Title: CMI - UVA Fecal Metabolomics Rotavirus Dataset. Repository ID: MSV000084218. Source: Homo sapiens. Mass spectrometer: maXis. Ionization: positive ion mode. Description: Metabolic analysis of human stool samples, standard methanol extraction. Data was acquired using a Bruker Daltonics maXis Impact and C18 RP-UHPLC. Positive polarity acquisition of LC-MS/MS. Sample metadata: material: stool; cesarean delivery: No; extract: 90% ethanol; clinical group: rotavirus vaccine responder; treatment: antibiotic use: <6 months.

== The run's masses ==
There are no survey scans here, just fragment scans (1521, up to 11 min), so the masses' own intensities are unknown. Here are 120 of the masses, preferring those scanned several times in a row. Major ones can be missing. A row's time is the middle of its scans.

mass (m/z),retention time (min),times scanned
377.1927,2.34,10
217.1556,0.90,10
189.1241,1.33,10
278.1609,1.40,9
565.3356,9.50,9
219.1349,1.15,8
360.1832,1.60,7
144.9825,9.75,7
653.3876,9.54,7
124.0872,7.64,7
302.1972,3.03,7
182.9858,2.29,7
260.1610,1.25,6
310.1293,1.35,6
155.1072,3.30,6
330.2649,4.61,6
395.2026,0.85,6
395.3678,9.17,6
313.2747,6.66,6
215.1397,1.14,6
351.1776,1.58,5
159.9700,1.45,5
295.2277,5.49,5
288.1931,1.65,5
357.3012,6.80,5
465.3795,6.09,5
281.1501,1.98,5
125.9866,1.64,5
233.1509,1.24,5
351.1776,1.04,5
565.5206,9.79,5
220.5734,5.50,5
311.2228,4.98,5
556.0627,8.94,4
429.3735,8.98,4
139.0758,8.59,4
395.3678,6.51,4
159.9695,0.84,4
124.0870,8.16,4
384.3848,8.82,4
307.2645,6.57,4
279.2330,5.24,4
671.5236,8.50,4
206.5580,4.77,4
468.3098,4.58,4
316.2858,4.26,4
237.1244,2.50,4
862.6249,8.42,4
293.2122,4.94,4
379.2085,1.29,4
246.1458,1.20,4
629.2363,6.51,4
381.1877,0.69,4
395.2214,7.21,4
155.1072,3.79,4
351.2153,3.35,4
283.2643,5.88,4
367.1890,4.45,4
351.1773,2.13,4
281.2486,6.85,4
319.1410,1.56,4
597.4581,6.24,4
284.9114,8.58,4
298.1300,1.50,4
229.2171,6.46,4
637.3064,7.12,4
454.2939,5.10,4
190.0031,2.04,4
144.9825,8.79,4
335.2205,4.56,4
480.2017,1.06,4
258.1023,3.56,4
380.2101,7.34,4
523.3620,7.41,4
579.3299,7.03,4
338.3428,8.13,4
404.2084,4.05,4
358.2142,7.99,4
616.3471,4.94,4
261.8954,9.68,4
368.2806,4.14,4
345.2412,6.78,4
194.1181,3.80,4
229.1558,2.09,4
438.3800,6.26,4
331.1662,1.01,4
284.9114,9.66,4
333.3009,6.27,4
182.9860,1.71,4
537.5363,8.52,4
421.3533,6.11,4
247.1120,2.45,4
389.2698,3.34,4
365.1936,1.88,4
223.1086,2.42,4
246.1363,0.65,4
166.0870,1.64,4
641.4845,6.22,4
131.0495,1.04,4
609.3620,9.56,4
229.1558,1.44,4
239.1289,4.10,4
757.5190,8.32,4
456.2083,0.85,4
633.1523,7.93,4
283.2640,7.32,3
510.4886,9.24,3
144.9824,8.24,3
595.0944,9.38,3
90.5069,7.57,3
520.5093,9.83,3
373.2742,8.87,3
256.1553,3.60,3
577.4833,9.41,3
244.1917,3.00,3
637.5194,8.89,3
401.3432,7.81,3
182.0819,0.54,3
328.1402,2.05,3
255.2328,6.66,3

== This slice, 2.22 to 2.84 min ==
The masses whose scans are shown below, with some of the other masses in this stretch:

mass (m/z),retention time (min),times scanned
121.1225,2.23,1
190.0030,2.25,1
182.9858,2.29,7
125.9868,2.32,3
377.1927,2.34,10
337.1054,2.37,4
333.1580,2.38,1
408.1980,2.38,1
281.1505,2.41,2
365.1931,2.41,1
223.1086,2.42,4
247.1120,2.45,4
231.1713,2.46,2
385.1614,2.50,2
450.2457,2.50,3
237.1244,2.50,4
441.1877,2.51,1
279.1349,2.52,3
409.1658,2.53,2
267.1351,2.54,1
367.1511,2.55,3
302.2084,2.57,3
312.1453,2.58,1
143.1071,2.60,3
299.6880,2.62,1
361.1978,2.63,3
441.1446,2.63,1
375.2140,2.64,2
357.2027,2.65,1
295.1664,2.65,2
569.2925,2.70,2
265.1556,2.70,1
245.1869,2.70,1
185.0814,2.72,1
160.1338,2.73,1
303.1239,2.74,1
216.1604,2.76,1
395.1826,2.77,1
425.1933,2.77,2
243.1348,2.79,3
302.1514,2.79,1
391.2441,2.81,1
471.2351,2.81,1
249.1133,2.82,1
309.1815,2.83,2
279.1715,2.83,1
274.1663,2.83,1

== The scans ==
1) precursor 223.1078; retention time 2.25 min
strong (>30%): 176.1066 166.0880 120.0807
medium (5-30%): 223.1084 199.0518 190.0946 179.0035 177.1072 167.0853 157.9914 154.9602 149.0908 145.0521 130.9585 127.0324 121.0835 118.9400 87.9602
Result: Likely formula C11H14N2O3 ([M+H]+, ion C11H15N2O3+).

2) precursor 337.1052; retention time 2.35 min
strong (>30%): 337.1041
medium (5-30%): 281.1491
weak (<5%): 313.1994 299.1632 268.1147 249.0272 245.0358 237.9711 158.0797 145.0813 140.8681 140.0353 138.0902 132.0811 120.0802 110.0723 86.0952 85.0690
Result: Small ions: 132.0811 C9H10N+, 120.0802 C8H10N+.

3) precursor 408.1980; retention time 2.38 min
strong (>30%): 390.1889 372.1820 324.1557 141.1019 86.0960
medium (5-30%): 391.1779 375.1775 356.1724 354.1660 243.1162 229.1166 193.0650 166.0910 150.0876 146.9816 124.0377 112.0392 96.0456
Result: Neutral losses: 3 H2O to 354.1660. Small ions: 112.0392 C5H6NO2+, 86.0960 C5H12N+.

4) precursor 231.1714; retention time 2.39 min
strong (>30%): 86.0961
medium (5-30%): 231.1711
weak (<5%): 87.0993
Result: Likely formula C11H22N2O3 ([M+H]+, ion C11H23N2O3+). A better scan would help confirm this.
Peaks:
86.0961: C5H12N+
231.1711: precursor

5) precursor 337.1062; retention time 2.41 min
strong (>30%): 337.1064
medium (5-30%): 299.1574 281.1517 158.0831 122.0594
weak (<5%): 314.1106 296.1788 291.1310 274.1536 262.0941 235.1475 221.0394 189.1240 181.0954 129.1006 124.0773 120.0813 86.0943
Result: Small ions: 120.0813 C8H10N+.

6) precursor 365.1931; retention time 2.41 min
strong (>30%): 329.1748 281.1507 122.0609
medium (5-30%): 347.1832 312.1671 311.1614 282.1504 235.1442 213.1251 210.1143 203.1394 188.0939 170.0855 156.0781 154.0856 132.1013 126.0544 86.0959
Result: Likely formula C15H28N2O8 ([M+H]+, ion C15H29N2O8+).
Peaks:
86.0959: C5H12N+
122.0609: C7H8NO+
126.0544: C6H8NO2+
132.1013: C6H14NO2+
154.0856: C8H12NO2+
188.0939: C11H12N2O+•
203.1394: C9H19N2O3+
235.1442: C13H19N2O2+
281.1507: C14H21N2O4+
311.1614: C15H23N2O5+
347.1832: C15H27N2O7+

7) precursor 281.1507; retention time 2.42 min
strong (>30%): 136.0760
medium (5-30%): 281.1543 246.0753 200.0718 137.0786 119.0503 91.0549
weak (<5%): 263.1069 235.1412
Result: Likely formula C14H20N2O4 ([M+H]+, ion C14H21N2O4+). A better scan would help confirm this.
Peaks:
91.0549: C7H7+
119.0503: C8H7O+
136.0760: C8H10NO+
200.0718: C12H10NO2+

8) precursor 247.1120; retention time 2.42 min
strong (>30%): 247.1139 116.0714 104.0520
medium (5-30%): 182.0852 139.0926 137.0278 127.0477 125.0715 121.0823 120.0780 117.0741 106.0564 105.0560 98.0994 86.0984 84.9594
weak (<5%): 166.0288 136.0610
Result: Ion formula probably C10H19N2O3S+.
Peaks:
116.0714: C5H10NO2+
125.0715: C6H9N2O+
137.0278: C4H9O3S+
182.0852: C6H16NO3S+
247.1139: precursor
Possible structures for C10H18N2O3S [M+H]+ (probability):
Methionylproline, CSCCC(N)C(=O)N1CCCC1C(=O)O, p=38%
not listed, p=62%

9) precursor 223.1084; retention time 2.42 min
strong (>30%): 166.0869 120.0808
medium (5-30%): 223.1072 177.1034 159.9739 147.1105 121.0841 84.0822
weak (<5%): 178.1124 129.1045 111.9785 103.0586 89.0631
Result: [M+H]+ of C11H14N2O3; probably Glycyl-phenylalanine, NCC(=O)NC(Cc1ccccc1)C(=O)O or a near isomer. A better scan would help confirm this.
Peaks:
120.0808: C8H10N+
166.0869: C9H12NO2+
177.1034: C10H13N2O+
223.1072: precursor

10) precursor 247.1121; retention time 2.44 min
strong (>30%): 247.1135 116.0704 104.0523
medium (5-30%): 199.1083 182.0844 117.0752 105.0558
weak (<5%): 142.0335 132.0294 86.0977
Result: [M+H]+ of C10H18N2O3S; probably Methionylproline, CSCCC(N)C(=O)N1CCCC1C(=O)O or a near isomer.
Peaks:
104.0523: C4H10NS+
116.0704: C5H10NO2+
182.0844: C6H16NO3S+
199.1083: C9H15N2O3+
247.1135: precursor

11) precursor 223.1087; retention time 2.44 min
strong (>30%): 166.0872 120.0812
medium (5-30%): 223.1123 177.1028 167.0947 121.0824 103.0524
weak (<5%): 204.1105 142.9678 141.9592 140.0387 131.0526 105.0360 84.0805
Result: [M+H]+ of C11H14N2O3; probably Glycyl-phenylalanine, NCC(=O)NC(Cc1ccccc1)C(=O)O or a near isomer. Class: Carboxylic acids and derivatives.
Peaks:
84.0805: C5H10N+
120.0812: C8H10N+
166.0872: C9H12NO2+
167.0947: C9H13NO2+•
177.1028: C10H13N2O+

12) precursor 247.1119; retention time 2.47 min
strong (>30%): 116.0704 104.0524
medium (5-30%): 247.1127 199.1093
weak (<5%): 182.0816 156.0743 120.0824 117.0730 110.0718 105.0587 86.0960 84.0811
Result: [M+H]+ of C10H18N2O3S; probably Methionylproline, CSCCC(N)C(=O)N1CCCC1C(=O)O or a near isomer.
Peaks:
104.0524: C4H10NS+
116.0704: C5H10NO2+
247.1127: precursor

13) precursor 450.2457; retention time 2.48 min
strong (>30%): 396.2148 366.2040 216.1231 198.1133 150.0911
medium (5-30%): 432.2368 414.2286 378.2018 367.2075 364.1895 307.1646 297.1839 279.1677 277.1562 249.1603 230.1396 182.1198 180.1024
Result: Likely formula C19H35N3O9 ([M+H]+, ion C19H36N3O9+). A better scan would help confirm this.
Peaks:
150.0911: C9H12NO+
180.1024: C10H14NO2+
198.1133: C10H16NO3+
216.1231: C10H18NO4+
230.1396: C11H20NO4+
297.1839: C18H23N3O+•
307.1646: C16H23N2O4+
366.2040: C18H28N3O5+
378.2018: C19H28N3O5+
396.2148: C19H30N3O6+

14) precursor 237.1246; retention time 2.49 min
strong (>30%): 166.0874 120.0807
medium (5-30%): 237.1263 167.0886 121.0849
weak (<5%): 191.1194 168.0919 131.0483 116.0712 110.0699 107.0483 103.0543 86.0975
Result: Likely formula C12H16N2O3 ([M+H]+, ion C12H17N2O3+). Class: Carboxylic acids and derivatives. A better scan would help confirm this.
Peaks:
86.0975: C5H12N+
116.0712: C5H10NO2+
120.0807: C8H10N+
166.0874: C9H12NO2+
237.1263: precursor
Possible structures for C12H16N2O3 [M+H]+ (probability):
Ala-phe, CC(N)C(=O)NC(Cc1ccccc1)C(=O)O, p=23%
beta-Ala-Phe, NCCC(=O)NC(Cc1ccccc1)C(=O)O, p=5%
not listed, p=72%

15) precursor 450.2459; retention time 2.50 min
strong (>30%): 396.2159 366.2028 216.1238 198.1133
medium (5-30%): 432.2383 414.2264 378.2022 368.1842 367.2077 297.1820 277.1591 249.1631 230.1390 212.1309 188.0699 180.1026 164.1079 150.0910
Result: Likely formula C19H35N3O9 ([M+H]+, ion C19H36N3O9+). A better scan would help confirm this.
Peaks:
150.0910: C9H12NO+
164.1079: C10H14NO+
180.1026: C10H14NO2+
198.1133: C10H16NO3+
212.1309: C14H16N2+•
216.1238: C10H18NO4+
230.1390: C11H20NO4+
297.1820: C15H25N2O4+
366.2028: C18H28N3O5+
378.2022: C19H28N3O5+

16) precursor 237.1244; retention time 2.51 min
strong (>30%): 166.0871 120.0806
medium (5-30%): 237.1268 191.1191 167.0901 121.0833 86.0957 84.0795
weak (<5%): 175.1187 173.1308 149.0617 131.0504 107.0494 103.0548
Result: Likely formula C12H16N2O3 ([M+H]+, ion C12H17N2O3+). A better scan would help confirm this.
Peaks:
86.0957: C5H12N+
103.0548: C8H7+
120.0806: C8H10N+
166.0871: C9H12NO2+
191.1191: C11H15N2O+
Possible structures for C12H16N2O3 [M+H]+ (probability):
Ala-phe, CC(N)C(=O)NC(Cc1ccccc1)C(=O)O, p=23%
beta-Ala-Phe, NCCC(=O)NC(Cc1ccccc1)C(=O)O, p=5%
not listed, p=72%

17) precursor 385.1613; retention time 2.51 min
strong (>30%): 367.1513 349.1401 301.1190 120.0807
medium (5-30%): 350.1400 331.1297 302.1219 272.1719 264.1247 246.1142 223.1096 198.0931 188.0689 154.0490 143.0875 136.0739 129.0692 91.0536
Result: Likely formula C17H24N2O8 ([M+H]+, ion C17H25N2O8+).
Peaks:
91.0536: C7H7+
120.0807: C8H10N+
129.0692: C10H9+
264.1247: C14H18NO4+
301.1190: C16H17N2O4+
331.1297: C17H19N2O5+
349.1401: C17H21N2O6+
367.1513: C17H23N2O7+
Possible structures for C17H24N2O8 [M+H]+ (probability):
O=C(O)CNC(=O)C(Cc1ccccc1)NCC(=O)C(O)C(O)C(O)CO (in silico), p=9%
O=C(O)CNC(=O)C(Cc1ccccc1)NCC1(O)OC(CO)C(O)C1O (in silico), p=6%
not listed, p=85%

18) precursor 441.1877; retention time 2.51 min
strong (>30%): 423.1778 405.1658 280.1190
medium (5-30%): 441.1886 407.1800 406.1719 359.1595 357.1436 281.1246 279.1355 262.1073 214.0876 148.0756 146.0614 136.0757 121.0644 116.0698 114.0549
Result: Likely formula C20H28N2O9 ([M+H]+, ion C20H29N2O9+). Class: Carboxylic acids and derivatives.
Peaks:
114.0549: C5H8NO2+
116.0698: C5H10NO2+
121.0644: C8H9O+
136.0757: C8H10NO+
148.0756: C9H10NO+
214.0876: C13H12NO2+
262.1073: C14H16NO4+
279.1355: C14H19N2O4+
280.1190: C14H18NO5+
357.1436: C19H21N2O5+
359.1595: C19H23N2O5+
405.1658: C20H25N2O7+
423.1778: C20H27N2O8+
441.1886: precursor
Possible structures for C20H28N2O9 [M+H]+ (probability):
O=C(CNC(Cc1ccc(O)cc1)C(=O)N1CCCC1C(=O)O)C(O)C(O)C(O)CO (in silico), p=7%
O=C(O)C1CCCN1C(=O)C(Cc1ccc(O)cc1)NCC1(O)OC(CO)C(O)C1O (in silico), p=6%
not listed, p=87%

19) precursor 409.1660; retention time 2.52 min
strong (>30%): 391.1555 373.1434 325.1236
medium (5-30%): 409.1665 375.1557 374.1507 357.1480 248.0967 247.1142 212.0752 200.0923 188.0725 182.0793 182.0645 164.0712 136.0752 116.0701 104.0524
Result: Neutral losses: H2O to 391.1555, 2 H2O to 373.1434. Small ions: 116.0701 C5H10NO2+.

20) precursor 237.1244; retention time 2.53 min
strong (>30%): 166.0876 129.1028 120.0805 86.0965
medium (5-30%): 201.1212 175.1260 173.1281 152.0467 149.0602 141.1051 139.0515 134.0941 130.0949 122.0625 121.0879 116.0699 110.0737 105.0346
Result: Tentatively Ala-phe, CC(N)C(=O)NC(Cc1ccccc1)C(=O)O or a related isomer (C12H16N2O3, [M+H]+). Class: Carboxylic acids and derivatives.
Peaks:
86.0965: C5H12N+
105.0346: C7H5O+
116.0699: C5H10NO2+
120.0805: C8H10N+
121.0879: C8H11N+•
129.1028: C6H13N2O+
149.0602: C9H9O2+
Possible structures for C12H16N2O3 [M+H]+ (probability):
Ala-phe, CC(N)C(=O)NC(Cc1ccccc1)C(=O)O, p=43%
beta-Ala-Phe, NCCC(=O)NC(Cc1ccccc1)C(=O)O, p=8%
not listed, p=49%

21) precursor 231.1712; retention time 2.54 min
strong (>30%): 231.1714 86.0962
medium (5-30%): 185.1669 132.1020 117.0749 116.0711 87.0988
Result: The ion is C11H23N2O3+.
Peaks:
86.0962: C5H12N+
116.0711: C5H10NO2+
132.1020: C6H14NO2+
231.1714: precursor

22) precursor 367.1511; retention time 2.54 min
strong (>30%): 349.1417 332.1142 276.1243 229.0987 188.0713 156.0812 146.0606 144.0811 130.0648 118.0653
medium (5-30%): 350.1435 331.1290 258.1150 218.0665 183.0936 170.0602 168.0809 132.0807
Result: Comes out with scan 17, and together they fit one molecule, C17H24N2O8, as [M+H]+ there and [M+H-H2O]+ here. So this ion is probably C17H23N2O7+.
Peaks:
118.0653: C8H8N+
130.0648: C9H8N+
132.0807: C9H10N+
144.0811: C10H10N+
146.0606: C9H8NO+
156.0812: C11H10N+
168.0809: C12H10N+
170.0602: C11H8NO+
188.0713: C11H10NO2+
218.0665: C8H12NO6+
276.1243: C15H18NO4+
331.1290: C17H19N2O5+
332.1142: C17H18NO6+

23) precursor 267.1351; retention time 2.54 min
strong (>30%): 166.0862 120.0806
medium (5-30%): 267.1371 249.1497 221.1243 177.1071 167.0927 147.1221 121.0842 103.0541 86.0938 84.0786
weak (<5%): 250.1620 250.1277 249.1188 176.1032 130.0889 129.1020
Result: Likely formula C13H18N2O4 ([M+H]+, ion C13H19N2O4+).
Peaks:
103.0541: C8H7+
120.0806: C8H10N+
129.1020: C6H13N2O+
166.0862: C9H12NO2+
267.1371: precursor
Possible structures for C13H18N2O4 [M+H]+ (probability):
H-Thr-Phe-OH, CC(O)C(N)C(=O)NC(Cc1ccccc1)C(=O)O, p=15%
not listed, p=85%

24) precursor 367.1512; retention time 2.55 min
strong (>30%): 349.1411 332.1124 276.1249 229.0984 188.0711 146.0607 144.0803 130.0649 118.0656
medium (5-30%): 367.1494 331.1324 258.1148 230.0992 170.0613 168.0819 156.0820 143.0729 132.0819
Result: Elutes with scan 17, and the two masses fit one molecule, C17H24N2O8, as [M+H]+ there and [M+H-H2O]+ here. From this scan alone: [M+H]+ of C17H22N2O7; best candidate, uncertain: 1-beta-D-Glucopyranosyl-L-tryptophan, NC(Cc1cn(C2OC(CO)C(O)C(O)C2O)c2ccccc12)C(=O)O.
Peaks:
118.0656: C8H8N+
130.0649: C9H8N+
132.0819: C9H10N+
143.0729: C10H9N+•
144.0803: C10H10N+
146.0607: C9H8NO+
168.0819: C12H10N+
188.0711: C11H10NO2+
229.0984: C13H13N2O2+
332.1124: C17H18NO6+
349.1411: C17H21N2O6+
367.1494: precursor
Possible structures for C17H22N2O7 [M+H]+ (probability):
1-beta-D-Glucopyranosyl-L-tryptophan, NC(Cc1cn(C2OC(CO)C(O)C(O)C2O)c2ccccc12)C(=O)O, p=68%
Tryptophan 2-C-mannoside, NC(Cc1c(C2OC(CO)C(O)C(O)C2O)[nH]c2ccccc12)C(=O)O, p=9%
not listed, p=23%

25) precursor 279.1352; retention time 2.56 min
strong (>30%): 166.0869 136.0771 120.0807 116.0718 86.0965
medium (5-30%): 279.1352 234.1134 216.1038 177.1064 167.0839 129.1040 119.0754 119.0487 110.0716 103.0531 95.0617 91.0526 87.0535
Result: The ion is C14H19N2O4+.

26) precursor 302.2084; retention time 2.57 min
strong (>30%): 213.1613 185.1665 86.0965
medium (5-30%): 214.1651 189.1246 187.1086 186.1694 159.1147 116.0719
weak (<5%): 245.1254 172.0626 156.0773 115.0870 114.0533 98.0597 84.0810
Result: The ion is C14H28N3O4+. A better scan would help confirm this.

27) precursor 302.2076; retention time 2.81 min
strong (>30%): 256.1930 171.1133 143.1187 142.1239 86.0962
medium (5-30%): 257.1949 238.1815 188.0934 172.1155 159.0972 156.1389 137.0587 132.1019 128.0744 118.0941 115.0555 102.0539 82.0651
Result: Small ions: 171.1133 C8H15N2O2+, 156.1389 C9H18NO+, 143.1187 C7H15N2O+, 86.0962 C5H12N+, 82.0651 C5H8N+.

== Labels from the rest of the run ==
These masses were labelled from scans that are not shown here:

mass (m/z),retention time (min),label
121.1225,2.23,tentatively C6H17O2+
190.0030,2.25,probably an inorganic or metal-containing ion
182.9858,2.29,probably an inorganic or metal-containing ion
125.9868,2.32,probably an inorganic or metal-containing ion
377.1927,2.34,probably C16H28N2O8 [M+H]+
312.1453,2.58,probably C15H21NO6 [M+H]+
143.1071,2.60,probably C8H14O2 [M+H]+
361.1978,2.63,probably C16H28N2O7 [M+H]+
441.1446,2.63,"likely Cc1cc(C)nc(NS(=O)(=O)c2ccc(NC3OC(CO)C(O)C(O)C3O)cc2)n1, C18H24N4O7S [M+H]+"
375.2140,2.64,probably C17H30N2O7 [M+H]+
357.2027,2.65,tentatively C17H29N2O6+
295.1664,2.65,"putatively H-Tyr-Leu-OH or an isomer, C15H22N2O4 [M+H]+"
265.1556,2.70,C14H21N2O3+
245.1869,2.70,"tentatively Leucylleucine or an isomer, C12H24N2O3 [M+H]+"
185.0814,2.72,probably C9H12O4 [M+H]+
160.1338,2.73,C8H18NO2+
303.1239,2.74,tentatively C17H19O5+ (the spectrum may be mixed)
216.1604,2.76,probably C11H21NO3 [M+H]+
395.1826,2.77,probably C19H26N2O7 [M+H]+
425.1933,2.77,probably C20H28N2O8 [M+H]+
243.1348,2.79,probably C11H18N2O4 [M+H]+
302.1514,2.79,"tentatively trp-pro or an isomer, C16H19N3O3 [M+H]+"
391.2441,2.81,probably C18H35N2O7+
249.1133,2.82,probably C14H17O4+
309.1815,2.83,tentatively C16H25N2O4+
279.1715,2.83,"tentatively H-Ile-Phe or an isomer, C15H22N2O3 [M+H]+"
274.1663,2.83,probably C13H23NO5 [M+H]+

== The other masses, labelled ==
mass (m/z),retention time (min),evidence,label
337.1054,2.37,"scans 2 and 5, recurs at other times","not assigned (perhaps background, or a peak's tail)"
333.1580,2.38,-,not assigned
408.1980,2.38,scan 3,not assigned
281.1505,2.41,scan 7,probably C14H20N2O4 [M+H]+
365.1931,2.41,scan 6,probably C15H28N2O8 [M+H]+
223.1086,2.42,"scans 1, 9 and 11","likely Glycyl-phenylalanine or an isomer, C11H14N2O3 [M+H]+"
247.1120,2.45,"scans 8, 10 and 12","likely Methionylproline or an isomer, C10H18N2O3S [M+H]+"
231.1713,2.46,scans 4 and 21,probably C11H22N2O3 [M+H]+
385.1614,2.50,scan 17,probably C17H24N2O8 [M+H]+
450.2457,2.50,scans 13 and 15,probably C19H35N3O9 [M+H]+
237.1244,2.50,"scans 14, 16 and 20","tentatively Ala-phe or an isomer, C12H16N2O3 [M+H]+"
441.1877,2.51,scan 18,probably C20H28N2O9 [M+H]+
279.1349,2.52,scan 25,probably C14H19N2O4+
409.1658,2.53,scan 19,not assigned
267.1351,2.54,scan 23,probably C13H18N2O4 [M+H]+
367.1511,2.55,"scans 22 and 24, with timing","tentatively 1-beta-D-Glucopyranosyl-L-tryptophan, C17H22N2O7 [M+H]+, though it may just be [M+H-H2O]+ of the molecule that gives 385.1614 (C17H24N2O8)"
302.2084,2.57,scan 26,probably C14H28N3O4+
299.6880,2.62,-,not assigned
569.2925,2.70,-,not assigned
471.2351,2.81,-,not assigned